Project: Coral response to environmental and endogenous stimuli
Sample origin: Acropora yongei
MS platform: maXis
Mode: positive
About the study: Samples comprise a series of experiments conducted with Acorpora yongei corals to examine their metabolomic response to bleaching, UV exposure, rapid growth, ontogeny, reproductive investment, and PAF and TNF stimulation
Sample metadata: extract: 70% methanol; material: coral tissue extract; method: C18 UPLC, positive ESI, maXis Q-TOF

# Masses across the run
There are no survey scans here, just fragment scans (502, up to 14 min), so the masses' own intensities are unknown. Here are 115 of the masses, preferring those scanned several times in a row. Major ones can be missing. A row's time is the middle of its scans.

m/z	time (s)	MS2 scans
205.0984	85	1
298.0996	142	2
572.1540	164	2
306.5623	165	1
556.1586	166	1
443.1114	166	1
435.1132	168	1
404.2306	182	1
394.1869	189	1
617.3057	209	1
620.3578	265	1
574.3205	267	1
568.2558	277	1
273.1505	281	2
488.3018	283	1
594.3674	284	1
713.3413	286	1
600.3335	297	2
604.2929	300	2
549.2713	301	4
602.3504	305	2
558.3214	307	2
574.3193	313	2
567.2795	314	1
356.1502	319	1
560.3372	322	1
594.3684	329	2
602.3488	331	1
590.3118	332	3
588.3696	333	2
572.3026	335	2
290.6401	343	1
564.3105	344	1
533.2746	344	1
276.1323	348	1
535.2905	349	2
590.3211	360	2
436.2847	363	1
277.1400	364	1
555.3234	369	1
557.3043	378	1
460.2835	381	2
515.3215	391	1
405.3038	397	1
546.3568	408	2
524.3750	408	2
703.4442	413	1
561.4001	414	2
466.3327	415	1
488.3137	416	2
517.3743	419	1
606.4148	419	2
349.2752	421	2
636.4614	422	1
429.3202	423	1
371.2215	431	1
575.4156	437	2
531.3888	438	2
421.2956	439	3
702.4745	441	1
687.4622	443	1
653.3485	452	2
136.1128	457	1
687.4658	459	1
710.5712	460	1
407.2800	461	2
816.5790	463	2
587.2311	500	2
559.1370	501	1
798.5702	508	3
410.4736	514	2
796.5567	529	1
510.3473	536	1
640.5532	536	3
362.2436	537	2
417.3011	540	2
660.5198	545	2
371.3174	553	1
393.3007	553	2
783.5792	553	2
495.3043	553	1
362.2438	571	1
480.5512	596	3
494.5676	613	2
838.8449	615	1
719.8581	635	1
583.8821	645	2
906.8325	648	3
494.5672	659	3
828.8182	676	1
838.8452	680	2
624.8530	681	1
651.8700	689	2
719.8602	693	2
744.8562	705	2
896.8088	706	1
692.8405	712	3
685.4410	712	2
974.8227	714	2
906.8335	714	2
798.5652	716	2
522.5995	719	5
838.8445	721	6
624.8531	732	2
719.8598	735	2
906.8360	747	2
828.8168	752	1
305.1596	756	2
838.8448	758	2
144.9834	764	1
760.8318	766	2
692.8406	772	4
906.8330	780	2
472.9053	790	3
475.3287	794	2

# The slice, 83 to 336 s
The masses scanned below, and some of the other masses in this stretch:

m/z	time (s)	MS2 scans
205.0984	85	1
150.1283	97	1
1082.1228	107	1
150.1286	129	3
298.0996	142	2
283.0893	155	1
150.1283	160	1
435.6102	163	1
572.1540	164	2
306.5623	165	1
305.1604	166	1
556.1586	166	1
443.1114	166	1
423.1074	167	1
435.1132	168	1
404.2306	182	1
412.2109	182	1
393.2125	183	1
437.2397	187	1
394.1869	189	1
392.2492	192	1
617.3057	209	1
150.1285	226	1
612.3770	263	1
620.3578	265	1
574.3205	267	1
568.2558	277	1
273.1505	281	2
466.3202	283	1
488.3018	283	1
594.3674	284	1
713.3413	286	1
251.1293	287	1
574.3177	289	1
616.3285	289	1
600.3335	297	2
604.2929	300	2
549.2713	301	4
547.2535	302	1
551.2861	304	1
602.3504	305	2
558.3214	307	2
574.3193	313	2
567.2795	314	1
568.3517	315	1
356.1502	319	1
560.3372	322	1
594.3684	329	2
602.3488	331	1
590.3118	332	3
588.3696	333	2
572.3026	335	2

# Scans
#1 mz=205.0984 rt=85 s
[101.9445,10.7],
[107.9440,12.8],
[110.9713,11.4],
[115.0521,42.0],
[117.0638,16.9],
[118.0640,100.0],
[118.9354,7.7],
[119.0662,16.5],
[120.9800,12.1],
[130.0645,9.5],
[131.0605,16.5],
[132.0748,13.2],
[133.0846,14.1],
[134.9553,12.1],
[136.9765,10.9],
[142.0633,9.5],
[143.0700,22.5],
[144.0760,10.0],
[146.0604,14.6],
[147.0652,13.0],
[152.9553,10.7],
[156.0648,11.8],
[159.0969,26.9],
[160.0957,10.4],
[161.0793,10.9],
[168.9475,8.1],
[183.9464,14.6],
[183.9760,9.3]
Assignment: Tentatively Tryptophan, NC(Cc1c[nH]c2ccccc12)C(=O)O (C11H12N2O2, [M+H]+). Much of the strong signal is not assigned to this ion.

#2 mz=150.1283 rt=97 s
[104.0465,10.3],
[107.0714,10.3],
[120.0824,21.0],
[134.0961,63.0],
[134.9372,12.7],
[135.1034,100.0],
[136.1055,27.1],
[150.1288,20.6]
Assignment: Best ion formula, uncertain: C10H16N+. A better scan would help confirm this. Estimated probability 0.87.
Peak assignments:
120.0824: C8H10N+ (loss of C2H6)
134.0961: C9H12N+ (loss of CH4)
150.1288: C10H16N+ (precursor)

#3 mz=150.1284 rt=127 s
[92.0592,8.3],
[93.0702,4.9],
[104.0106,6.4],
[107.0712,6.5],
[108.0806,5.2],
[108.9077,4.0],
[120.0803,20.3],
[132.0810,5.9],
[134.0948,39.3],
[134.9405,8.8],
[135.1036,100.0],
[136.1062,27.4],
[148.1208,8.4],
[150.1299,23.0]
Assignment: Composition C10H16N+; not identified further. Estimated probability 0.93. Class: Pyridines and derivatives. A better scan would help confirm this.
Peak assignments:
93.0702: C7H9+ (loss of C3H7N)
108.0806: C7H10N+ (loss of C3H6)
120.0803: C8H10N+ (loss of C2H6)
134.0948: C9H12N+ (loss of CH4)

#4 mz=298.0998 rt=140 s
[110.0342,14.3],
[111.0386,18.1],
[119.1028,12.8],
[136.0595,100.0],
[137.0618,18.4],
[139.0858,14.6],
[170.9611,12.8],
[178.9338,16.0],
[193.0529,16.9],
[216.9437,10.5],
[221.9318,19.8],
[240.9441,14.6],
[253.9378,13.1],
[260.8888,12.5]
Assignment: Composition C11H16N5O3S+; not identified further. A better scan would help confirm this.

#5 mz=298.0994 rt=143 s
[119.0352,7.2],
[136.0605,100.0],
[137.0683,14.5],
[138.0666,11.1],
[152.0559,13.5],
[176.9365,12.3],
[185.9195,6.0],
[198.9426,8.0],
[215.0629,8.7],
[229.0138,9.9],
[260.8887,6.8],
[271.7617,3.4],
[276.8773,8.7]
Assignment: Tentatively 5'-methylthioadenosine, CSCC1OC(n2cnc3c(N)ncnc32)C(O)C1O (C11H15N5O3S, [M+H]+). Estimated probability 0.69.
Peak assignments:
119.0352: C5H3N4+ (loss of C6H13NO3S)
136.0605: C5H6N5+ (loss of C6H10O3S)
152.0559: C5H6N5O+ (loss of C6H10O2S)
Structure candidates for C11H15N5O3S [M+H]+, most likely first:
5'-methylthioadenosine, CSCC1OC(n2cnc3c(N)ncnc32)C(O)C1O (0.69)
something else (0.31)

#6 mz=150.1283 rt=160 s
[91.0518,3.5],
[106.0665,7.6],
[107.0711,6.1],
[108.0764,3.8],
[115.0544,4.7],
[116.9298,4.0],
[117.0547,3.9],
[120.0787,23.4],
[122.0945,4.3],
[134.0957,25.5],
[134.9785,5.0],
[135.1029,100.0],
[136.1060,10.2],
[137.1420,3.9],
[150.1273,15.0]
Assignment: Best ion formula, uncertain: C10H16N+. Estimated probability 0.90.
Peak assignments:
106.0665: C7H8N+ (loss of C3H8)
122.0945: C8H12N+ (loss of C2H4)
134.0957: C9H12N+ (loss of CH4)
150.1273: C10H16N+ (precursor)

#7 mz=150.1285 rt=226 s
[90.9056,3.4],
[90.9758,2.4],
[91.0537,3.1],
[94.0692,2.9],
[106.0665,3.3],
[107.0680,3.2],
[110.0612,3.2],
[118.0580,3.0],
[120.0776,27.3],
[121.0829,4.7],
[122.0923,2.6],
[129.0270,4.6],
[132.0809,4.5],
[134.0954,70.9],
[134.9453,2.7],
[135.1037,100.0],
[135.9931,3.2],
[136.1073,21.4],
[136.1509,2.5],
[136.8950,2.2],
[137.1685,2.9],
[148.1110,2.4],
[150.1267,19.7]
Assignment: Composition C10H16N+; not identified further. Estimated probability 0.95. Class: Pyridines and derivatives. A better scan would help confirm this.
Peak assignments:
134.0954: C9H12N+ (loss of CH4)
150.1267: C10H16N+ (precursor)

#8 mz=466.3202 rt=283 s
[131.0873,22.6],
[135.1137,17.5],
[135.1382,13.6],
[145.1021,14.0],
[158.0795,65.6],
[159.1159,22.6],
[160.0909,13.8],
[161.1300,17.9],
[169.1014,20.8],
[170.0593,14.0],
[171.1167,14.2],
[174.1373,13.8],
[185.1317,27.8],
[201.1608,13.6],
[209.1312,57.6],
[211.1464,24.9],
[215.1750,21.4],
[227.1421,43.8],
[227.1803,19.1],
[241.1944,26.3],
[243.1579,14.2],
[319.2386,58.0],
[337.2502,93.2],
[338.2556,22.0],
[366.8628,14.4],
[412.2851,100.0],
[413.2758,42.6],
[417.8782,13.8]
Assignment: [M+H]+ of C26H43NO6: glycocholic acid, CC(CCC(=O)NCC(=O)O)C1CCC2C3C(O)CC4CC(O)CCC4(C)C3CC(O)C12C, or an isomer much like it. Estimated probability 0.98. Class: Steroids and steroid derivatives.
Peak assignments:
131.0873: C10H11+
145.1021: C11H13+
158.0795: C7H12NO3+
159.1159: C12H15+
169.1014: C13H13+
170.0593: C11H8NO+
171.1167: C13H15+
185.1317: C14H17+
209.1312: C16H17+
211.1464: C16H19+
227.1421: C16H19O+
227.1803: C17H23+
241.1944: C18H25+
243.1579: C13H23O4+
319.2386: C24H31+
337.2502: C24H33O+
412.2851: C26H38NO3+ (loss of 3 H2O)
Structure candidates for C26H43NO6 [M+H]+, most likely first:
glycocholic acid, CC(CCC(=O)NCC(=O)O)C1CCC2C3C(O)CC4CC(O)CCC4(C)C3CC(O)C12C (0.46)
CC(CCC(=O)NCC(=O)O)C1CCC2C3(O)CCC4CC(O)CCC4(C)C3CC(O)C12C (0.07)
glycohyocholic acid, CC(CCC(=O)NCC(=O)O)C1CCC2C3C(O)C(O)C4CC(O)CCC4(C)C3CCC12C (0.04)
something else (0.43)

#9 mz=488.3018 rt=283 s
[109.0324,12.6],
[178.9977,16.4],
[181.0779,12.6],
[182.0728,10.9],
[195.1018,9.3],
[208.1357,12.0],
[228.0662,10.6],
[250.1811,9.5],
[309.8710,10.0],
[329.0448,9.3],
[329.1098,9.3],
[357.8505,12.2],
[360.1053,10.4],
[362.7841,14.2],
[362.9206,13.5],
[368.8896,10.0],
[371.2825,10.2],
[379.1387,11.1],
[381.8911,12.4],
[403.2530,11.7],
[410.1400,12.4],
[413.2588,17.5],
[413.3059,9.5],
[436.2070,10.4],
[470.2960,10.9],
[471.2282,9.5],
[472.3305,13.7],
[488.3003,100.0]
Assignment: Comes out with scan 8, and the two masses fit one molecule, C26H43NO6, as [M+H]+ there and [M+Na]+ here. That would make the ion C26H43NNaO6+.

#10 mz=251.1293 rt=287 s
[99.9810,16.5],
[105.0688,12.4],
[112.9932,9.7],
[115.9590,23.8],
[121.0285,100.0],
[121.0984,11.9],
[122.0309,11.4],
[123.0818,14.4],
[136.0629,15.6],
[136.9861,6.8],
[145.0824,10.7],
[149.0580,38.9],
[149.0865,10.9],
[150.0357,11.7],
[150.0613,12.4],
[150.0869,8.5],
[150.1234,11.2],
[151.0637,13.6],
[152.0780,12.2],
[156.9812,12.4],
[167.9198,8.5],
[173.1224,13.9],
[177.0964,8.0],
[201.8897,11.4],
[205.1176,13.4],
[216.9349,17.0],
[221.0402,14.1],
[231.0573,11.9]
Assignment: Best ion formula, uncertain: C14H19O4+. Much of the strong signal is not assigned to this ion.

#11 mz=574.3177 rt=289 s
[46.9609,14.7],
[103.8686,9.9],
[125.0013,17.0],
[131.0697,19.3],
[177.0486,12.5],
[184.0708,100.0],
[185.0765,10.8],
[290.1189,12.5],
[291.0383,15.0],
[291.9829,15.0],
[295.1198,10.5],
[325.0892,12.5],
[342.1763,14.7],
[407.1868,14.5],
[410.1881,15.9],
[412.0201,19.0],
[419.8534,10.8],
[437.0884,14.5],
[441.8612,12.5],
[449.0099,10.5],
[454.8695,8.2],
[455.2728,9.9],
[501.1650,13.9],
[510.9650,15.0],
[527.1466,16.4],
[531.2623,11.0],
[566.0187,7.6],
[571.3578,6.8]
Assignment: Best ion formula, uncertain: C28H49NO9P+. A better scan would help confirm this. Estimated probability 0.68.
Peak assignments:
125.0013: C2H6O4P+
131.0697: C6H11O3+
290.1189: C19H16NO2+
291.9829: C8H7NO9P+
407.1868: C18H32O8P+ (loss of C10H17NO)
455.2728: C21H44O8P+ (loss of C7H5NO)

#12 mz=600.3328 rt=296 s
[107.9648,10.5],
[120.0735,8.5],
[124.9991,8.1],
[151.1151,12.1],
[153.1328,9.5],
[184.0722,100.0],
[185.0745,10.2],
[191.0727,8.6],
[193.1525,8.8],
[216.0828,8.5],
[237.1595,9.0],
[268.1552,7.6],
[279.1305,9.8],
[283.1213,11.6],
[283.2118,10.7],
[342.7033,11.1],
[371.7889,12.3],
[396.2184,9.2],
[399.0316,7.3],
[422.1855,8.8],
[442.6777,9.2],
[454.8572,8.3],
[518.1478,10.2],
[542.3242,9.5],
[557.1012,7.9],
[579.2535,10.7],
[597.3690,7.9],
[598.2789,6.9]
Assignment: Best ion formula, uncertain: C30H51NO9P+. A better scan would help confirm this. Estimated probability 0.78.
Peak assignments:
124.9991: C2H6O4P+
184.0722: C5H15NO4P+
216.0828: C16H10N+
237.1595: C11H26O3P+
268.1552: C14H22NO4+
542.3242: C28H49NO7P+ (loss of C2H2O2)

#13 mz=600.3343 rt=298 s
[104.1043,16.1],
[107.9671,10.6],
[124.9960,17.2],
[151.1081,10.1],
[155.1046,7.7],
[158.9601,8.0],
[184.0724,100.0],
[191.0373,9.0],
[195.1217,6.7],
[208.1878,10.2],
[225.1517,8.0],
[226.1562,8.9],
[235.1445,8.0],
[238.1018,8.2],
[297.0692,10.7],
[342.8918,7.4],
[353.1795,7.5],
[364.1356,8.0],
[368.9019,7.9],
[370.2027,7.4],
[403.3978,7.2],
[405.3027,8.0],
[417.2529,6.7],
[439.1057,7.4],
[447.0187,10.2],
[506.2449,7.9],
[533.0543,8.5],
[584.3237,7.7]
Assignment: Best ion formula, uncertain: C30H51NO9P+. A better scan would help confirm this. Estimated probability 0.78.
Peak assignments:
184.0724: C5H15NO4P+
195.1217: C8H19O5+
226.1562: C9H25NO3P+
235.1445: C11H24O3P+
403.3978: C28H51O+ (loss of C2NO8P)

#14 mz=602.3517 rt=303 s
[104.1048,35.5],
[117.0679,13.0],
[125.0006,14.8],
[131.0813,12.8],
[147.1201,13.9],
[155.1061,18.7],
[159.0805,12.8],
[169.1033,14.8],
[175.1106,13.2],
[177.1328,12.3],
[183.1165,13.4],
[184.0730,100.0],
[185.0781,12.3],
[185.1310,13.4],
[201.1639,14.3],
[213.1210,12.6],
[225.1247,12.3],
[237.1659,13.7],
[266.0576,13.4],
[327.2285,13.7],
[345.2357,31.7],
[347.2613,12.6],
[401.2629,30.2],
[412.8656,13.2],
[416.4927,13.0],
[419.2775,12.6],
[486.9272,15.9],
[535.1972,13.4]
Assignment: Tentatively the lipid PC 22:4;O (C30H52NO9P, [M+H]+). A better scan would help confirm this. Estimated probability 0.51.
Peak assignments:
117.0679: C9H9+
125.0006: C2H6O4P+
155.1061: C9H15O2+
159.0805: C11H11O+
175.1106: C12H15O+
184.0730: C5H15NO4P+
185.1310: C14H17+
201.1639: C15H21+
237.1659: C18H21+
347.2613: C22H35O3+
401.2629: C18H42O7P+
419.2775: C25H39O5+ (loss of C5H14NO4P)

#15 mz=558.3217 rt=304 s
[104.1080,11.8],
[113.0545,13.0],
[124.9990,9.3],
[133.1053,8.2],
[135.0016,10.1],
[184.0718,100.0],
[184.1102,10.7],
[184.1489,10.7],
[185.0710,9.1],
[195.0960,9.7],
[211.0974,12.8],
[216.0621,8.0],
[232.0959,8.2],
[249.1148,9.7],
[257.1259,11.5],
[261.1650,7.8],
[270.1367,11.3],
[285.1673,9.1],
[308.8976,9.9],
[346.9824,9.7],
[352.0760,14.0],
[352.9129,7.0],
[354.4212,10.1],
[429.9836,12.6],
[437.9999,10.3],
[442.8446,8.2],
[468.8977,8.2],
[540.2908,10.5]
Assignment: Best ion formula, uncertain: C28H49NO8P+. A better scan would help confirm this. Estimated probability 0.80.
Peak assignments:
104.1080: C5H14NO+
124.9990: C2H6O4P+
184.0718: C5H15NO4P+
211.0974: C11H15O4+
216.0621: C5H15NO6P+
261.1650: C20H21+
285.1673: C15H25O5+

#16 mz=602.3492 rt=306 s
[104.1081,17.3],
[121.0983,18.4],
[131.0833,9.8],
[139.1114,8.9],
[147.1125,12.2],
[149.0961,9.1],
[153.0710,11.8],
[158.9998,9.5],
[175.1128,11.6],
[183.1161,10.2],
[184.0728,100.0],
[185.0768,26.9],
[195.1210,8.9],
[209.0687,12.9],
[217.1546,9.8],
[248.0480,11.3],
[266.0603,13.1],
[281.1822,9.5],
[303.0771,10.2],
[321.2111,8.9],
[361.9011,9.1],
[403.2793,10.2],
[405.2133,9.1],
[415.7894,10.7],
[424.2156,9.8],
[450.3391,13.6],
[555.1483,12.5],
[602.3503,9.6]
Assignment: Best ion formula, uncertain: C30H53NO9P+. A better scan would help confirm this. Estimated probability 0.79.
Peak assignments:
104.1081: C5H14NO+
139.1114: C9H15O+
149.0961: C10H13O+
153.0710: C12H9+
175.1128: C12H15O+
184.0728: C5H15NO4P+
195.1210: C8H19O5+
602.3503: C30H53NO9P+ (precursor)

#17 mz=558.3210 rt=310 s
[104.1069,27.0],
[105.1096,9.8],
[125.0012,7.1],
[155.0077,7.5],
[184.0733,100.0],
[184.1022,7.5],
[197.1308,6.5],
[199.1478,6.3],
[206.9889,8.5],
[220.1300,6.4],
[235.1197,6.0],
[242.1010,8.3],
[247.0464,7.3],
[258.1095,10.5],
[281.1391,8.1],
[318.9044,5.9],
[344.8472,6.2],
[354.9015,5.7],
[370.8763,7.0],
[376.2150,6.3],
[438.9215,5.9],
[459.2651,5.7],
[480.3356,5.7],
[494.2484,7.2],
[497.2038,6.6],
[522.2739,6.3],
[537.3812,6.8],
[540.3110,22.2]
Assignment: Best ion formula, uncertain: C28H49NO8P+. Estimated probability 0.58.
Peak assignments:
104.1069: C5H14NO+
125.0012: C2H6O4P+
184.0733: C5H15NO4P+
199.1478: C15H19+
242.1010: C11H16NO5+
281.1391: C15H21O5+
459.2651: C27H40O4P+
540.3110: C28H47NO7P+ (loss of H2O)

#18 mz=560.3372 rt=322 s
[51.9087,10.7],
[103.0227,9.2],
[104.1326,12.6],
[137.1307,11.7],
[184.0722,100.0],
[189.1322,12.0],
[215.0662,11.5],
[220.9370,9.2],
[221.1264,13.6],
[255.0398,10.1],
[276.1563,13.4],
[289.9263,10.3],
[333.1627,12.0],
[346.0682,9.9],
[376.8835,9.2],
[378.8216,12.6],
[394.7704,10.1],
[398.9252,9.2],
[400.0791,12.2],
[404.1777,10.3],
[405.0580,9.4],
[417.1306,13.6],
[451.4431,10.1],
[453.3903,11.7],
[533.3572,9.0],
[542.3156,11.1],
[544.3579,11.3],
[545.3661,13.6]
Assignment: Best ion formula, uncertain: C28H51NO8P+. Much of the strong signal is not assigned to this ion.

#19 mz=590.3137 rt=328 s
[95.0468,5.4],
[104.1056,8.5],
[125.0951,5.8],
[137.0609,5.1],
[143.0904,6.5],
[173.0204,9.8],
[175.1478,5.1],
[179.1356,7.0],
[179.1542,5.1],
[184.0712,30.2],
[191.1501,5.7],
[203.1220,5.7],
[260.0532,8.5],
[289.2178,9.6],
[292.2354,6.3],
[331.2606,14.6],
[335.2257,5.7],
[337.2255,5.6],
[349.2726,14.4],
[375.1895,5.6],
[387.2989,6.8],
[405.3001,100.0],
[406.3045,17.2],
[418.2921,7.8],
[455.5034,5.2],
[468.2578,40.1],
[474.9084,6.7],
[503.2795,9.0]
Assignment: Tentatively the lipid PS 22:3 (C28H48NO10P, [M+H]+). Estimated probability 0.65.
Peak assignments:
104.1056: C5H14NO+
125.0951: C8H13O+
137.0609: C8H9O2+
173.0204: C3H10O6P+
175.1478: C13H19+
184.0712: C5H15NO4P+
289.2178: C19H29O2+
331.2606: C22H35O2+
349.2726: C22H37O3+
387.2989: C22H44O3P+
405.3001: C25H41O4+ (loss of C3H8NO6P)

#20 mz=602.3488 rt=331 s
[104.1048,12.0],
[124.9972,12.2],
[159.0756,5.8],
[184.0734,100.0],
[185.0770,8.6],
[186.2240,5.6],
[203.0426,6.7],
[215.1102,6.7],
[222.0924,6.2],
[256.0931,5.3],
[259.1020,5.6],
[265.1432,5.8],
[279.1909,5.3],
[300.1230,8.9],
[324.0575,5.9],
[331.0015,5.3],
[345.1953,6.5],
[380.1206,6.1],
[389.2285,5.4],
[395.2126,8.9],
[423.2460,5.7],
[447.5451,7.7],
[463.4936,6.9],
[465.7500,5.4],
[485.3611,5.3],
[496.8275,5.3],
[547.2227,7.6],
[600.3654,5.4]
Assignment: C30H53NO9P+; most likely C30H52NO9P as [M+H]+. No structure assigned. Estimated probability 0.75. Class: Glycerophospholipids.
Peak assignments:
184.0734: C5H15NO4P+
222.0924: C15H12NO+
256.0931: C8H19NO6P+
265.1432: C15H21O4+

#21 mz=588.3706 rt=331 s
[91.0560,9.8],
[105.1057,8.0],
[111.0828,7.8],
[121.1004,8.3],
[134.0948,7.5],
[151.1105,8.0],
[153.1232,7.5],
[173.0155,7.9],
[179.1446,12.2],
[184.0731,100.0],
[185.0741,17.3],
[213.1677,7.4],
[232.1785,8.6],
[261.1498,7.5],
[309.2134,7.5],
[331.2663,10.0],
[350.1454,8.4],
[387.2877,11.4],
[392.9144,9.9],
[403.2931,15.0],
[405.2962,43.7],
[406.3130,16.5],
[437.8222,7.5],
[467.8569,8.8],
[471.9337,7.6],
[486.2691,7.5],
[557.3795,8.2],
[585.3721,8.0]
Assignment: Tentatively the lipid PC 22:3 (C30H54NO8P, [M+H]+). A better scan would help confirm this. Estimated probability 0.66.
Peak assignments:
91.0560: C7H7+
121.1004: C9H13+
134.0948: C9H12N+
151.1105: C10H15O+
179.1446: C12H19O+
184.0731: C5H15NO4P+
261.1498: C16H21O3+
331.2663: C22H35O2+
387.2877: C25H39O3+

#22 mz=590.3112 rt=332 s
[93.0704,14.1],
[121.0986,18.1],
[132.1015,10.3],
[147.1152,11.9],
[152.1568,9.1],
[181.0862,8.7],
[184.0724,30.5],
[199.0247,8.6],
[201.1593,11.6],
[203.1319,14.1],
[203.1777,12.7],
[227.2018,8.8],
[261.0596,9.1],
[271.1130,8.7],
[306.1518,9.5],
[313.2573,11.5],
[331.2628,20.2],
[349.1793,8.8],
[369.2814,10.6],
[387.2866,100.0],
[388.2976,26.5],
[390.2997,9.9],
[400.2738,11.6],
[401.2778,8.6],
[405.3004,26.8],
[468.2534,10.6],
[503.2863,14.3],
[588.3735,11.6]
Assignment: C28H49NO10P+; most likely C28H48NO10P as [M+H]+. No structure assigned. A better scan would help confirm this. Estimated probability 0.82.
Peak assignments:
93.0704: C7H9+
132.1015: C6H14NO2+
147.1152: C11H15+
181.0862: C10H13O3+
184.0724: C5H15NO4P+
199.0247: C8H7O6+
203.1777: C15H23+
227.2018: C14H27O2+
271.1130: C20H15O+
331.2628: C22H35O2+
349.1793: C16H30O6P+
369.2814: C25H37O2+
387.2866: C25H39O3+
388.2976: C21H43NO3P+
390.2997: C24H40NO3+
405.3004: C25H41O4+ (loss of C3H8NO6P)
Structure candidates for C28H48NO10P [M+H]+, most likely first:
CCCCCc1oc(C=CCCCCCCCCC(=O)OCC(O)COP(=O)(O)OCC(N)C(=O)O)c(C)c1C (in silico) (0.13)
something else (0.87)

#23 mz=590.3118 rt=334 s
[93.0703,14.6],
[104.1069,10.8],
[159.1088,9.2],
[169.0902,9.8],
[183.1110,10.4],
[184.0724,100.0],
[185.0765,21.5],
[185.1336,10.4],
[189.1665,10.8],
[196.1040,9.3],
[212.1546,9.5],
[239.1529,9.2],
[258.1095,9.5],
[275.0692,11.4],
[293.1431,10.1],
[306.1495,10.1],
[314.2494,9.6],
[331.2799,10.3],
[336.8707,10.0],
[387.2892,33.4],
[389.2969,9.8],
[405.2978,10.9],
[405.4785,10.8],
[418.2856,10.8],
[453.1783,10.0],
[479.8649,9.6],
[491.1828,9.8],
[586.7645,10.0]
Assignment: Best ion formula, uncertain: C28H49NO10P+. Estimated probability 0.58.
Peak assignments:
93.0703: C7H9+
104.1069: C5H14NO+
184.0724: C5H15NO4P+
185.1336: C14H17+
314.2494: C21H32NO+
387.2892: C25H39O3+
405.2978: C25H41O4+ (loss of C3H8NO6P)
Structure candidates for C28H50NO11P [M+H-H2O]+, most likely first:
2-(prostaglandin G2)-glycero-3-phosphocholine, CCCCCC(C=CC1C2CC(OO2)C1CC=CCCCC(=O)OC(CO)COP(=O)([O-])OCC[N+](C)(C)C)OO (0.14)
something else (0.86)

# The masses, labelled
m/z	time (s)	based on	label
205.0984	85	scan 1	tentatively Tryptophan, C11H12N2O2 [M+H]+ (the spectrum may be mixed)
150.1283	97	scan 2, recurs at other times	tentatively C10H16N+ (perhaps background, or a peak's tail)
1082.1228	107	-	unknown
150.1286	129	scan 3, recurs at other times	probably C10H16N+ (perhaps background, or a peak's tail)
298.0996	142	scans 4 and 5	tentatively 5'-methylthioadenosine, C11H15N5O3S [M+H]+
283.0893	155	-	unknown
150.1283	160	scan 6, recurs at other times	tentatively C10H16N+ (perhaps background, or a peak's tail)
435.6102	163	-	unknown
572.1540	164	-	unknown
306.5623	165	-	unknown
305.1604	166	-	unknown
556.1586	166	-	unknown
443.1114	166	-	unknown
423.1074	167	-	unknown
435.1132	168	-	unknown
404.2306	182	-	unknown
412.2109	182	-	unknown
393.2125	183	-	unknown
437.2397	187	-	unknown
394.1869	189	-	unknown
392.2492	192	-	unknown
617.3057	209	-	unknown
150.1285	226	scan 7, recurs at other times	probably C10H16N+ (perhaps background, or a peak's tail)
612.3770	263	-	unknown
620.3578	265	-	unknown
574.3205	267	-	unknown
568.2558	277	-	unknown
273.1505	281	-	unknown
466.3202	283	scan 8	glycocholic acid or an isomer, C26H43NO6 [M+H]+
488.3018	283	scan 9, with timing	probably [M+Na]+ of the molecule that gives 466.3202 (glycocholic acid or an isomer)
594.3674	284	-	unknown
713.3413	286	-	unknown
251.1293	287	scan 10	tentatively C14H19O4+ (the spectrum may be mixed)
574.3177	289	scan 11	tentatively C28H49NO9P+
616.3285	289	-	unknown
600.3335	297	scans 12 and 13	tentatively C30H51NO9P+
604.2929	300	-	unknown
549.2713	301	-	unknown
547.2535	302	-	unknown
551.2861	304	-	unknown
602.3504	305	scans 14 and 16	tentatively PC 22:4;O, C30H52NO9P [M+H]+
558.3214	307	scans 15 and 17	tentatively C28H49NO8P+
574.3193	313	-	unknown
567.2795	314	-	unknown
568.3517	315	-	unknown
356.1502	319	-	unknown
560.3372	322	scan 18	tentatively C28H51NO8P+ (the spectrum may be mixed)
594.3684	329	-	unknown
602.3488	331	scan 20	probably C30H52NO9P [M+H]+
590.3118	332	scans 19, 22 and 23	tentatively PS 22:3, C28H48NO10P [M+H]+
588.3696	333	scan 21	tentatively PC 22:3, C30H54NO8P [M+H]+
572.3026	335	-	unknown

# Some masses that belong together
- At 283 s, 2 masses probably come from one molecule, glycocholic acid or an isomer (C26H43NO6): 466.3202 [M+H]+ and 488.3018 [M+Na]+.